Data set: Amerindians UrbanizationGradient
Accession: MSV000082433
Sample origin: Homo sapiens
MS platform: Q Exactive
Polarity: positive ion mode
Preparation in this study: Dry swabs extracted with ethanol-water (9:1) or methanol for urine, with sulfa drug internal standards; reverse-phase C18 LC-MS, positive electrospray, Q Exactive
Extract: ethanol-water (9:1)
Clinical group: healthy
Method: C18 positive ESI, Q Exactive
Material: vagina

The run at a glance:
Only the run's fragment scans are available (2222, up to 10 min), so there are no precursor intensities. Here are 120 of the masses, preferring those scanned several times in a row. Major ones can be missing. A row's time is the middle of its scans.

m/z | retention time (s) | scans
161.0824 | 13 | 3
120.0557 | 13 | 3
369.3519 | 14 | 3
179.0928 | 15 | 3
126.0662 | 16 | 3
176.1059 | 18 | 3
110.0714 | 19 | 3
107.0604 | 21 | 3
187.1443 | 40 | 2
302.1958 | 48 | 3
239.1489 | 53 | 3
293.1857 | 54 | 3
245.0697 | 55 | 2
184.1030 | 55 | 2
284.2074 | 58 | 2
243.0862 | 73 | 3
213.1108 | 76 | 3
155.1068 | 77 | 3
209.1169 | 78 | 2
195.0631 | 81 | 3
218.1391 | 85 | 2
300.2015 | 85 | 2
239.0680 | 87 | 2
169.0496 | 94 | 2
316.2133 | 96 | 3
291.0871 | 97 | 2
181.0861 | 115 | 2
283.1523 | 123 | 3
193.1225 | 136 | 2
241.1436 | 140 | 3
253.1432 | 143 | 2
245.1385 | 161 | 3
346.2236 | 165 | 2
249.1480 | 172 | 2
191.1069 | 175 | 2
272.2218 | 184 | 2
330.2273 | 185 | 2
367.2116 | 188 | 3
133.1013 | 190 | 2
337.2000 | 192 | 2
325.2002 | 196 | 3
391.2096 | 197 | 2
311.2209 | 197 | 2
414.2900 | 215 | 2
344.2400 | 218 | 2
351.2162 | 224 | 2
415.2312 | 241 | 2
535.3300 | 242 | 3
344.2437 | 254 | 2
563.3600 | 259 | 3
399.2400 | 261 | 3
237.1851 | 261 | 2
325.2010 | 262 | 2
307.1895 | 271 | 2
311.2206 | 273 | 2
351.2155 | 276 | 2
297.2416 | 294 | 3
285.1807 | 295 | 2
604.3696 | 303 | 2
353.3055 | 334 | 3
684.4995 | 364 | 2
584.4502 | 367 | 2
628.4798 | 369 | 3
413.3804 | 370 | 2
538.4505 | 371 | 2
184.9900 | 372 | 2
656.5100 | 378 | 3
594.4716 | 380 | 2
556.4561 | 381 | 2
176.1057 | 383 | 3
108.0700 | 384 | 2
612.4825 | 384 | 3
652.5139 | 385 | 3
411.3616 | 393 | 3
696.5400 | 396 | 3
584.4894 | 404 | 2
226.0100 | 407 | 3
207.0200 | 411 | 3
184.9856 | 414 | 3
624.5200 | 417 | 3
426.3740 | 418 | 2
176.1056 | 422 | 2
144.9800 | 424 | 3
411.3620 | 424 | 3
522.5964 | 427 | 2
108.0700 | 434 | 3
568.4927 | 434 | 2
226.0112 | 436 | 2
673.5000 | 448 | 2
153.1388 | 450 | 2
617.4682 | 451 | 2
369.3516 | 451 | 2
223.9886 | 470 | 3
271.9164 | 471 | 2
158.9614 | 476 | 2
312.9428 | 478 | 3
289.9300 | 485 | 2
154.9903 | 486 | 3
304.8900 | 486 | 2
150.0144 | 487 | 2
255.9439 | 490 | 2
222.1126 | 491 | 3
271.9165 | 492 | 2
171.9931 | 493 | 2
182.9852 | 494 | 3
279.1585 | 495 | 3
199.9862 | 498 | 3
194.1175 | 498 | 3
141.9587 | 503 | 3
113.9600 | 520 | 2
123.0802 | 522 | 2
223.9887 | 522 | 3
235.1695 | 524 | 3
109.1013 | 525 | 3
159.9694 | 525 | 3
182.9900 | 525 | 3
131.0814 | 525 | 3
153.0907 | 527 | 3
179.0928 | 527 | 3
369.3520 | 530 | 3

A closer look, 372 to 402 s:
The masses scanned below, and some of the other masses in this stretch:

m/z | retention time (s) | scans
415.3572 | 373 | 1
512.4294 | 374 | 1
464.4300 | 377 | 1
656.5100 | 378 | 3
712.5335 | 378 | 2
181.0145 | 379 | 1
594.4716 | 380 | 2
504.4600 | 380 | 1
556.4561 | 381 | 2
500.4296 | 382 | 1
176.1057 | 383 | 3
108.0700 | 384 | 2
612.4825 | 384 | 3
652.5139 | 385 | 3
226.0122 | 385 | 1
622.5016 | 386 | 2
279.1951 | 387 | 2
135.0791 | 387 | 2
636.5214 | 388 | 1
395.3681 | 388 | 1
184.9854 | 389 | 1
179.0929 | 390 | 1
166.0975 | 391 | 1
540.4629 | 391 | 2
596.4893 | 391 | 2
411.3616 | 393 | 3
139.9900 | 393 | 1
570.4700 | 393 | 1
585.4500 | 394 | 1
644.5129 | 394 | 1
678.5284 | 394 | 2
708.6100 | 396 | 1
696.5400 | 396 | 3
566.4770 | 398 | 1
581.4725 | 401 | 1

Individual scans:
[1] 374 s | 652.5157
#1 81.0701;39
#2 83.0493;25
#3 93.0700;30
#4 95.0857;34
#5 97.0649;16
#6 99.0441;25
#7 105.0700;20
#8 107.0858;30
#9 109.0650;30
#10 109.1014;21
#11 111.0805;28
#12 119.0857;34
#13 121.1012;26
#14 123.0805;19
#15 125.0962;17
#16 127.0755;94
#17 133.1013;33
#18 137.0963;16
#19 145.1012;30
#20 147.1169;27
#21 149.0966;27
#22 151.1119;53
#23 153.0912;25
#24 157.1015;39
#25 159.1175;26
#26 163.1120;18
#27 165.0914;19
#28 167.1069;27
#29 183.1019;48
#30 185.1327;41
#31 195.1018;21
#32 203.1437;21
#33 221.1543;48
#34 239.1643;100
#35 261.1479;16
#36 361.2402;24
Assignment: Candidate ion formulas, none certain: C38H70NO7+, score 0.57. If C38H70NO7+: assigned ions: 261.1479 C16H21O3+, 239.1643 C14H23O3+, 221.1543 C14H21O2+, 203.1437 C14H19O+, 195.1018 C11H15O3+, 185.1327 C14H17+, 183.1019 C10H15O3+, 167.1069 C10H15O2+, 165.0914 C10H13O2+, 163.1120 C11H15O+, 159.1175 C12H15+, 157.1015 C12H13+, 153.0912 C9H13O2+, 151.1119 C10H15O+, 149.0966 C10H13O+, 147.1169 C11H15+, 145.1012 C11H13+, 137.0963 C9H13O+, 127.0755 C7H11O2+, 119.0857 C9H11+, 111.0805 C7H11O+, 109.1014 C8H13+, 109.0650 C7H9O+, 107.0858 C8H11+, 105.0700 C8H9+, 99.0441 C5H7O2+, 97.0649 C6H9O+, 95.0857 C7H11+, 93.0700 C7H9+, 83.0493 C5H7O+, 81.0701 C6H9+.

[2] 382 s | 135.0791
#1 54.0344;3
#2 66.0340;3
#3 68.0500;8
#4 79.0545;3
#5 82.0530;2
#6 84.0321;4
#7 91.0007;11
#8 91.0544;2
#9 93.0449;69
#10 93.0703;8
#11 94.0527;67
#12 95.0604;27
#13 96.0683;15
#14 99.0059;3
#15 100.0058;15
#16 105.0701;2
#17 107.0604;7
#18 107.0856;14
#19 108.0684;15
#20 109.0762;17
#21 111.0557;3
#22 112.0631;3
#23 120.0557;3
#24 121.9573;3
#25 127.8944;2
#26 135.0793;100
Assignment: Neutral losses: HCN to 108.0684. By mass alone: 107.0856 C8H11+, 107.0604 C6H7N2+, 95.0604 C5H7N2+, 93.0703 C7H9+, 93.0449 C5H5N2+, 68.0500 C4H6N+.

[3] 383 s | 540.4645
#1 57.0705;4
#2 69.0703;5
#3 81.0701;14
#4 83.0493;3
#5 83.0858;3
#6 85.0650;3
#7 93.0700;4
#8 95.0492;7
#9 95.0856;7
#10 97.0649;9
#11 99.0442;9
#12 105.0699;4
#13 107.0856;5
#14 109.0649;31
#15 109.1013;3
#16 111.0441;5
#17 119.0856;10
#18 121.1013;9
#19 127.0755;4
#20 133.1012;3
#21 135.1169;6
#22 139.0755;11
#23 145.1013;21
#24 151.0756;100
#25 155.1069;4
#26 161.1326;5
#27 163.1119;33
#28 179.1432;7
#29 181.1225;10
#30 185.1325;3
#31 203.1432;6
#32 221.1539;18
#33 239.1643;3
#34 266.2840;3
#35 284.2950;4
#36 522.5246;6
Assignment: Candidate ion formulas, none certain: C32H62NO5+, score 0.48. By mass alone: 145.1013 C11H13+, 135.1169 C10H15+, 119.0856 C9H11+, 95.0856 C7H11+, 81.0701 C6H9+.

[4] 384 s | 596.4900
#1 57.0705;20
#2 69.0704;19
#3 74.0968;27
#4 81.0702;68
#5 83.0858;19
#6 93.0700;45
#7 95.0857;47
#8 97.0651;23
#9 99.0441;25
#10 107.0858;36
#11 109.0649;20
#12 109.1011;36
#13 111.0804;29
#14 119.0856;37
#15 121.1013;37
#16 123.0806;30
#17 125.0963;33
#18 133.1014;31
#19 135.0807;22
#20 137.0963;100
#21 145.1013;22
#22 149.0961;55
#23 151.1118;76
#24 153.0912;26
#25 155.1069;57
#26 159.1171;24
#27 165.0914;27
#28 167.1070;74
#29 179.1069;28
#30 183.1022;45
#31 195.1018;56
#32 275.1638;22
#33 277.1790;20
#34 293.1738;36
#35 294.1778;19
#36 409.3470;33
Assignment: Ion formula probably C35H66NO6+. A better scan would help confirm this.
Peaks:
  293.1738: C17H25O4+
  277.1790: C17H25O3+
  275.1638: C17H23O3+
  195.1018: C11H15O3+
  183.1022: C10H15O3+
  179.1069: C11H15O2+
  167.1070: C10H15O2+
  165.0914: C10H13O2+
  159.1171: C12H15+
  155.1069: C9H15O2+
  153.0912: C9H13O2+
  151.1118: C10H15O+
  149.0961: C10H13O+
  145.1013: C11H13+
  137.0963: C9H13O+
  135.0807: C9H11O+
  119.0856: C9H11+
  111.0804: C7H11O+
  109.1011: C8H13+
  109.0649: C7H9O+
  107.0858: C8H11+
  99.0441: C5H7O2+
  97.0651: C6H9O+
  95.0857: C7H11+
  93.0700: C7H9+
  83.0858: C6H11+
  81.0702: C6H9+
  69.0704: C5H9+
  57.0705: C4H9+

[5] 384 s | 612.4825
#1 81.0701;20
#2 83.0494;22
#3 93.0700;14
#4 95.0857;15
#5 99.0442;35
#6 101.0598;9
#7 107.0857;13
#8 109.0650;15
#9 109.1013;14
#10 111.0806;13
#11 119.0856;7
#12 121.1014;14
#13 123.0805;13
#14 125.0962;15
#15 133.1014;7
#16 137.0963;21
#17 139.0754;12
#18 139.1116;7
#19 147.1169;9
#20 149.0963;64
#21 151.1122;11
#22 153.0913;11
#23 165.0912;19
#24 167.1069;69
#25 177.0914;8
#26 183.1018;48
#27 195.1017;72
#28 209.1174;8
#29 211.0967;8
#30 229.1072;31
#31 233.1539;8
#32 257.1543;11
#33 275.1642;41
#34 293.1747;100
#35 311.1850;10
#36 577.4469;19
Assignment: Ion formula probably C35H66NO7+.
Peaks:
  577.4469: C35H61O6+
  311.1850: C17H27O5+
  293.1747: C17H25O4+
  275.1642: C17H23O3+
  257.1543: C17H21O2+
  233.1539: C15H21O2+
  229.1072: C11H17O5+
  211.0967: C11H15O4+
  209.1174: C12H17O3+
  195.1017: C11H15O3+
  183.1018: C10H15O3+
  177.0914: C11H13O2+
  167.1069: C10H15O2+
  165.0912: C10H13O2+
  153.0913: C9H13O2+
  151.1122: C10H15O+
  149.0963: C10H13O+
  147.1169: C11H15+
  139.1116: C9H15O+
  139.0754: C8H11O2+
  137.0963: C9H13O+
  119.0856: C9H11+
  111.0806: C7H11O+
  109.1013: C8H13+
  109.0650: C7H9O+
  107.0857: C8H11+
  101.0598: C5H9O2+
  99.0442: C5H7O2+
  95.0857: C7H11+
  93.0700: C7H9+
  83.0494: C5H7O+
  81.0701: C6H9+

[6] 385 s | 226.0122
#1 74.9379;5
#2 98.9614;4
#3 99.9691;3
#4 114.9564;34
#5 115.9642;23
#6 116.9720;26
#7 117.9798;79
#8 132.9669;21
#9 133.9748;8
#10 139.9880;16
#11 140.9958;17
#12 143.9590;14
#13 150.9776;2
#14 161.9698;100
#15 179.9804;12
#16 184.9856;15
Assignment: Reads as inorganic or metal-containing ion.

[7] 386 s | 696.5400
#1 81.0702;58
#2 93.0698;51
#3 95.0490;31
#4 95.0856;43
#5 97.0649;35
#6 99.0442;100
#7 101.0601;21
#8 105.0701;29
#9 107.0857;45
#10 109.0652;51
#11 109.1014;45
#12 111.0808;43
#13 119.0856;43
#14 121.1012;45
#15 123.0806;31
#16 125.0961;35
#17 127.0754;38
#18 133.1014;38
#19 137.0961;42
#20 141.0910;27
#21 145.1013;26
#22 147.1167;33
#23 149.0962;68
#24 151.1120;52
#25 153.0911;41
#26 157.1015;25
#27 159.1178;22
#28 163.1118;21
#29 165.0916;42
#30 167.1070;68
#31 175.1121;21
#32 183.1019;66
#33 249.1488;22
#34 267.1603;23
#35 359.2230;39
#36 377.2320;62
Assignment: Ion formula probably C40H74NO8+. A better scan would help confirm this.
Peaks:
  377.2320: C22H33O5+
  359.2230: C22H31O4+
  267.1603: C15H23O4+
  249.1488: C15H21O3+
  183.1019: C10H15O3+
  175.1121: C12H15O+
  167.1070: C10H15O2+
  165.0916: C10H13O2+
  163.1118: C11H15O+
  159.1178: C12H15+
  157.1015: C12H13+
  153.0911: C9H13O2+
  151.1120: C10H15O+
  149.0962: C10H13O+
  147.1167: C11H15+
  145.1013: C11H13+
  141.0910: C8H13O2+
  137.0961: C9H13O+
  127.0754: C7H11O2+
  119.0856: C9H11+
  111.0808: C7H11O+
  109.1014: C8H13+
  109.0652: C7H9O+
  107.0857: C8H11+
  105.0701: C8H9+
  101.0601: C5H9O2+
  99.0442: C5H7O2+
  97.0649: C6H9O+
  95.0856: C7H11+
  95.0490: C6H7O+
  93.0698: C7H9+
  81.0702: C6H9+

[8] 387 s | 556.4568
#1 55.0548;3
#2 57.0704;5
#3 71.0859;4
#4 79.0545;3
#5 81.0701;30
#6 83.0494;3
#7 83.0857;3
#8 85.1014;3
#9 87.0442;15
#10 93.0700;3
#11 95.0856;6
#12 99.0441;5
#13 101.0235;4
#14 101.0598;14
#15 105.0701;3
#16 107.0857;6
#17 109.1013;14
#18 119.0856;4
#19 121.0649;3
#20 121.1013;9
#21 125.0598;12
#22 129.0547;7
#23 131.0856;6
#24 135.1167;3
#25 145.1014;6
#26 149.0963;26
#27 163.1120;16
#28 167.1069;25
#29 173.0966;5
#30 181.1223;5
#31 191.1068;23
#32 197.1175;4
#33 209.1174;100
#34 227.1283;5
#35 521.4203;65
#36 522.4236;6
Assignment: Ion C32H62NO6+, likely [M+NH4]+ of C32H58O6; structure open.
Peaks:
  521.4203: C32H57O5+
  227.1283: C12H19O4+
  209.1174: C12H17O3+
  191.1068: C12H15O2+
  181.1223: C11H17O2+
  173.0966: C12H13O+
  167.1069: C10H15O2+
  163.1120: C11H15O+
  149.0963: C10H13O+
  145.1014: C11H13+
  131.0856: C10H11+
  129.0547: C6H9O3+
  125.0598: C7H9O2+
  119.0856: C9H11+
  109.1013: C8H13+
  107.0857: C8H11+
  101.0598: C5H9O2+
  101.0235: C4H5O3+
  99.0441: C5H7O2+
  95.0856: C7H11+
  87.0442: C4H7O2+
  81.0701: C6H9+
  71.0859: C5H11+
  57.0704: C4H9+

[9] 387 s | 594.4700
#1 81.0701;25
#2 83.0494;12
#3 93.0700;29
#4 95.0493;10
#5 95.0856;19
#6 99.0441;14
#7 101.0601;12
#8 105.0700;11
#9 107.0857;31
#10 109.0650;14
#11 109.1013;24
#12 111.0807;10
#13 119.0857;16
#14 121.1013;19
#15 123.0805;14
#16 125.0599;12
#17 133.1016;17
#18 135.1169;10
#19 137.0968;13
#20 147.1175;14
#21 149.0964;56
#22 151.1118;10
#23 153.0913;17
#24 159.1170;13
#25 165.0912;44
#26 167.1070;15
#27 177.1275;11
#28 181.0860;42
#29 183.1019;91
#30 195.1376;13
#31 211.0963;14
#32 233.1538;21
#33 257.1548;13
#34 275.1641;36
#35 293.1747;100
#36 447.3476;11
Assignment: Ion C35H64NO6+, likely [M+NH4]+ of C35H60O6; structure open. A better scan would help confirm this.
Peaks:
  447.3476: C28H47O4+
  293.1747: C17H25O4+
  275.1641: C17H23O3+
  257.1548: C17H21O2+
  233.1538: C15H21O2+
  211.0963: C11H15O4+
  195.1376: C12H19O2+
  183.1019: C10H15O3+
  181.0860: C10H13O3+
  177.1275: C12H17O+
  167.1070: C10H15O2+
  165.0912: C10H13O2+
  159.1170: C12H15+
  153.0913: C9H13O2+
  151.1118: C10H15O+
  149.0964: C10H13O+
  147.1175: C11H15+
  137.0968: C9H13O+
  135.1169: C10H15+
  125.0599: C7H9O2+
  119.0857: C9H11+
  111.0807: C7H11O+
  109.1013: C8H13+
  109.0650: C7H9O+
  107.0857: C8H11+
  105.0700: C8H9+
  101.0601: C5H9O2+
  99.0441: C5H7O2+
  95.0856: C7H11+
  95.0493: C6H7O+
  93.0700: C7H9+
  83.0494: C5H7O+
  81.0701: C6H9+

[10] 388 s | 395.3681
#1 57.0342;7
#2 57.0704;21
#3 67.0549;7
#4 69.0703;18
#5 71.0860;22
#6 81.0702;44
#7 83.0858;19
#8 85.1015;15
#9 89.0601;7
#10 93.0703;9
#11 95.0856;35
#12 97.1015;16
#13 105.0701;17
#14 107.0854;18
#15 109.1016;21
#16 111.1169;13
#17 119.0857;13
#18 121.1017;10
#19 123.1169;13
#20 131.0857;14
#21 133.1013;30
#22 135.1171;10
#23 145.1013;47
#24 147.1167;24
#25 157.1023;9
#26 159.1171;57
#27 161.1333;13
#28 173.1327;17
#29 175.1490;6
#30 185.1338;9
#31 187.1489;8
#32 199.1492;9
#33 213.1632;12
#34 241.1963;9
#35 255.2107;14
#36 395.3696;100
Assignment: Ion C29H47+, likely [M+H-2H2O]+ of C29H50O2; structure open.
Peaks:
  395.3696: C29H47+ (precursor)
  255.2107: C19H27+
  241.1963: C18H25+
  213.1632: C16H21+
  199.1492: C15H19+
  187.1489: C14H19+
  185.1338: C14H17+
  175.1490: C13H19+
  173.1327: C13H17+
  161.1333: C12H17+
  159.1171: C12H15+
  157.1023: C12H13+
  147.1167: C11H15+
  145.1013: C11H13+
  135.1171: C10H15+
  131.0857: C10H11+
  123.1169: C9H15+
  119.0857: C9H11+
  111.1169: C8H15+
  109.1016: C8H13+
  107.0854: C8H11+
  105.0701: C8H9+
  97.1015: C7H13+
  95.0856: C7H11+
  93.0703: C7H9+
  85.1015: C6H13+
  83.0858: C6H11+
  81.0702: C6H9+
  71.0860: C5H11+
  69.0703: C5H9+
  67.0549: C5H7+
  57.0704: C4H9+

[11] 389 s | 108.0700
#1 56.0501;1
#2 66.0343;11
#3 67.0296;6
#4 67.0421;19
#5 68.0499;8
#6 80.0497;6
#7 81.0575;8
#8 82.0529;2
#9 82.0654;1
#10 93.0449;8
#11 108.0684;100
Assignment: By mass alone: 93.0449 C5H5N2+, 80.0497 C5H6N+, 68.0499 C4H6N+, 67.0296 C3H3N2+, 66.0343 C4H4N+.

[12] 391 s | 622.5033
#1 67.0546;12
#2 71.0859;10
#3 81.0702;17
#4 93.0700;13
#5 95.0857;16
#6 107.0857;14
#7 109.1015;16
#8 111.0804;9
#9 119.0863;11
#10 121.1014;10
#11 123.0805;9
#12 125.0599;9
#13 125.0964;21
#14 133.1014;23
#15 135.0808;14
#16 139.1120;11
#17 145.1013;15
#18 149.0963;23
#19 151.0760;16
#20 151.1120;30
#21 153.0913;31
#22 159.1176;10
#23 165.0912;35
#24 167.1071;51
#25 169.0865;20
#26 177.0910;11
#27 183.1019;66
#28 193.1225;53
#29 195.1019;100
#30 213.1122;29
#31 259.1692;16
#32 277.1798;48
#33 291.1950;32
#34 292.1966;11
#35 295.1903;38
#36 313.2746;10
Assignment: Ion formula probably C37H68NO6+. This ion alone may not settle the call.
Peaks:
  313.2746: C19H37O3+
  295.1903: C17H27O4+
  291.1950: C18H27O3+
  277.1798: C17H25O3+
  259.1692: C17H23O2+
  213.1122: C11H17O4+
  195.1019: C11H15O3+
  193.1225: C12H17O2+
  183.1019: C10H15O3+
  177.0910: C11H13O2+
  169.0865: C9H13O3+
  167.1071: C10H15O2+
  165.0912: C10H13O2+
  159.1176: C12H15+
  153.0913: C9H13O2+
  151.1120: C10H15O+
  151.0760: C9H11O2+
  149.0963: C10H13O+
  145.1013: C11H13+
  139.1120: C9H15O+
  135.0808: C9H11O+
  125.0599: C7H9O2+
  119.0863: C9H11+
  111.0804: C7H11O+
  109.1015: C8H13+
  107.0857: C8H11+
  95.0857: C7H11+
  93.0700: C7H9+
  81.0702: C6H9+
  71.0859: C5H11+
  67.0546: C5H7+

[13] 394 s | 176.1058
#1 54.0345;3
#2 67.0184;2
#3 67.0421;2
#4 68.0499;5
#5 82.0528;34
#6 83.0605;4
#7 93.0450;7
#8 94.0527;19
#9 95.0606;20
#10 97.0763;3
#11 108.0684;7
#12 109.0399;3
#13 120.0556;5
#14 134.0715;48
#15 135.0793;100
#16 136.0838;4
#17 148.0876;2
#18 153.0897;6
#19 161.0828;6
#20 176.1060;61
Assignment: By mass alone: 68.0499 C4H6N+.

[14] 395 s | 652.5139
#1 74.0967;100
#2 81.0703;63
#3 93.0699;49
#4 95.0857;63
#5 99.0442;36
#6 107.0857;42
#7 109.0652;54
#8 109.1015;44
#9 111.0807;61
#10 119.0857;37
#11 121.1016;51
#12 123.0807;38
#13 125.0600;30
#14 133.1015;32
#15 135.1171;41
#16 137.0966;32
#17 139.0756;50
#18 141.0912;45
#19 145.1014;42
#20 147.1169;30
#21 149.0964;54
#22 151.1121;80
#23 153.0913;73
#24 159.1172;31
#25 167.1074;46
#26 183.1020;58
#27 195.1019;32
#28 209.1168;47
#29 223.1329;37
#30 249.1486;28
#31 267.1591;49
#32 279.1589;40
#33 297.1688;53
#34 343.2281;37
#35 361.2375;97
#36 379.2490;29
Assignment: Ion formula probably C38H70NO7+. A better scan would help confirm this.
Peaks:
  379.2490: C22H35O5+
  343.2281: C22H31O3+
  297.1688: C16H25O5+
  279.1589: C16H23O4+
  267.1591: C15H23O4+
  249.1486: C15H21O3+
  223.1329: C13H19O3+
  209.1168: C12H17O3+
  195.1019: C11H15O3+
  183.1020: C10H15O3+
  167.1074: C10H15O2+
  159.1172: C12H15+
  153.0913: C9H13O2+
  151.1121: C10H15O+
  149.0964: C10H13O+
  147.1169: C11H15+
  145.1014: C11H13+
  141.0912: C8H13O2+
  139.0756: C8H11O2+
  137.0966: C9H13O+
  135.1171: C10H15+
  125.0600: C7H9O2+
  119.0857: C9H11+
  111.0807: C7H11O+
  109.1015: C8H13+
  109.0652: C7H9O+
  107.0857: C8H11+
  99.0442: C5H7O2+
  95.0857: C7H11+
  93.0699: C7H9+
  81.0703: C6H9+

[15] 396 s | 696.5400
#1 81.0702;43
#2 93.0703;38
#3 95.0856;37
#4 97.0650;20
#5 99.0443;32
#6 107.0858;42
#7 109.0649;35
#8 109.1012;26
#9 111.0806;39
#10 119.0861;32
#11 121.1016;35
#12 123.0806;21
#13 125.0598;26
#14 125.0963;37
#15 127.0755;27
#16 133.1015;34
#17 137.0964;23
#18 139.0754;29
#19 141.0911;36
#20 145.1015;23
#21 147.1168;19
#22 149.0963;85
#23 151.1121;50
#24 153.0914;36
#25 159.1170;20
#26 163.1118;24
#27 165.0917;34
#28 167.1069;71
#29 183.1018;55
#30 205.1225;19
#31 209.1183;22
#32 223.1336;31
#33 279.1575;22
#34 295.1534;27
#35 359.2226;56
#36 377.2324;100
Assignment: Candidate ion formulas, none certain: C40H74NO8+, score 0.58. If right, neutral C40H73NO8, [M+H]+. If C40H74NO8+: peaks explained: 377.2324 C22H33O5+, 359.2226 C22H31O4+, 295.1534 C16H23O5+, 279.1575 C16H23O4+, 223.1336 C13H19O3+, 209.1183 C12H17O3+, 205.1225 C13H17O2+, 183.1018 C10H15O3+, 167.1069 C10H15O2+, 165.0917 C10H13O2+, 163.1118 C11H15O+, 159.1170 C12H15+, 153.0914 C9H13O2+, 151.1121 C10H15O+, 149.0963 C10H13O+, 147.1168 C11H15+, 145.1015 C11H13+, 141.0911 C8H13O2+, 139.0754 C8H11O2+, 137.0964 C9H13O+, 127.0755 C7H11O2+, 125.0598 C7H9O2+, 119.0861 C9H11+, 111.0806 C7H11O+, 109.1012 C8H13+, 109.0649 C7H9O+, 107.0858 C8H11+, 99.0443 C5H7O2+, 97.0650 C6H9O+, 95.0856 C7H11+, 93.0703 C7H9+, 81.0702 C6H9+.

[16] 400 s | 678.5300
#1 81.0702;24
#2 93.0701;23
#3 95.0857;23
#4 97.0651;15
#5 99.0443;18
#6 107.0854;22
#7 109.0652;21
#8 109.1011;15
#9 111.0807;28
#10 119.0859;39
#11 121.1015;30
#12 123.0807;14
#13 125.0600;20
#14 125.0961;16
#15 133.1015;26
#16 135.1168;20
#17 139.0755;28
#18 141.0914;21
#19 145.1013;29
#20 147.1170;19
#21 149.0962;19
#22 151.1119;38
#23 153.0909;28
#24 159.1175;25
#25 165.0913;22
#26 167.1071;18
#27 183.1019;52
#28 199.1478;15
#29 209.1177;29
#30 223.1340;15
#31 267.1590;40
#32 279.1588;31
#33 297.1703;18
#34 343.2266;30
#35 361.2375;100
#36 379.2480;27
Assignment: Ion C40H72NO7+, likely [M+NH4]+ of C40H68O7; structure open.
Peaks:
  379.2480: C22H35O5+
  361.2375: C22H33O4+
  343.2266: C22H31O3+
  297.1703: C16H25O5+
  279.1588: C16H23O4+
  267.1590: C15H23O4+
  223.1340: C13H19O3+
  209.1177: C12H17O3+
  199.1478: C15H19+
  183.1019: C10H15O3+
  167.1071: C10H15O2+
  165.0913: C10H13O2+
  159.1175: C12H15+
  153.0909: C9H13O2+
  151.1119: C10H15O+
  149.0962: C10H13O+
  147.1170: C11H15+
  145.1013: C11H13+
  141.0914: C8H13O2+
  139.0755: C8H11O2+
  135.1168: C10H15+
  125.0600: C7H9O2+
  119.0859: C9H11+
  111.0807: C7H11O+
  109.1011: C8H13+
  109.0652: C7H9O+
  107.0854: C8H11+
  99.0443: C5H7O2+
  97.0651: C6H9O+
  95.0857: C7H11+
  93.0701: C7H9+
  81.0702: C6H9+

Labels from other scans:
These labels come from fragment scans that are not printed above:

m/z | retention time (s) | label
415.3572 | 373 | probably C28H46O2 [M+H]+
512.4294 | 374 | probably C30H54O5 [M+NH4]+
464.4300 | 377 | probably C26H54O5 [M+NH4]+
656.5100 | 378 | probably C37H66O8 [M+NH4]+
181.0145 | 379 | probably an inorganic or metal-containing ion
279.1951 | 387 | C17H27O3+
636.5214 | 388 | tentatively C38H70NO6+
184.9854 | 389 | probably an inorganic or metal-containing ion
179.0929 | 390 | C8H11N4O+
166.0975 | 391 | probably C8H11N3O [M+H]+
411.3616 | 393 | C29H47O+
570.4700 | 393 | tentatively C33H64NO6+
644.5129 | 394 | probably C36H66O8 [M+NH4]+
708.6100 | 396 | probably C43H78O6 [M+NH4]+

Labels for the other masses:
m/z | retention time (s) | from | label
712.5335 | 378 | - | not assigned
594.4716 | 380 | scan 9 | probably C35H60O6 [M+NH4]+
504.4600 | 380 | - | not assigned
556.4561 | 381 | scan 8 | probably C32H58O6 [M+NH4]+
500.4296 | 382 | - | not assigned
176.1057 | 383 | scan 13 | not assigned
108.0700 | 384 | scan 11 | not assigned
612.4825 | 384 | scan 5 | tentatively C35H66NO7+
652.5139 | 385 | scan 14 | tentatively C38H70NO7+
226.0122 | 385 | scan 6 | probably an inorganic or metal-containing ion
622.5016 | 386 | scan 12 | tentatively C37H68NO6+
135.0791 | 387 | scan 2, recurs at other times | not assigned (perhaps background, or a peak's tail)
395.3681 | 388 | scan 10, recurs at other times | probably C29H50O2 [M+H-2H2O]+ (perhaps background, or a peak's tail)
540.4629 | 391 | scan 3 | not assigned
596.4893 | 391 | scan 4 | tentatively C35H66NO6+
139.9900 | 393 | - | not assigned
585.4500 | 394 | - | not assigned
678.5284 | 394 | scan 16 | probably C40H68O7 [M+NH4]+
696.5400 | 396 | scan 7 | tentatively C40H74NO8+
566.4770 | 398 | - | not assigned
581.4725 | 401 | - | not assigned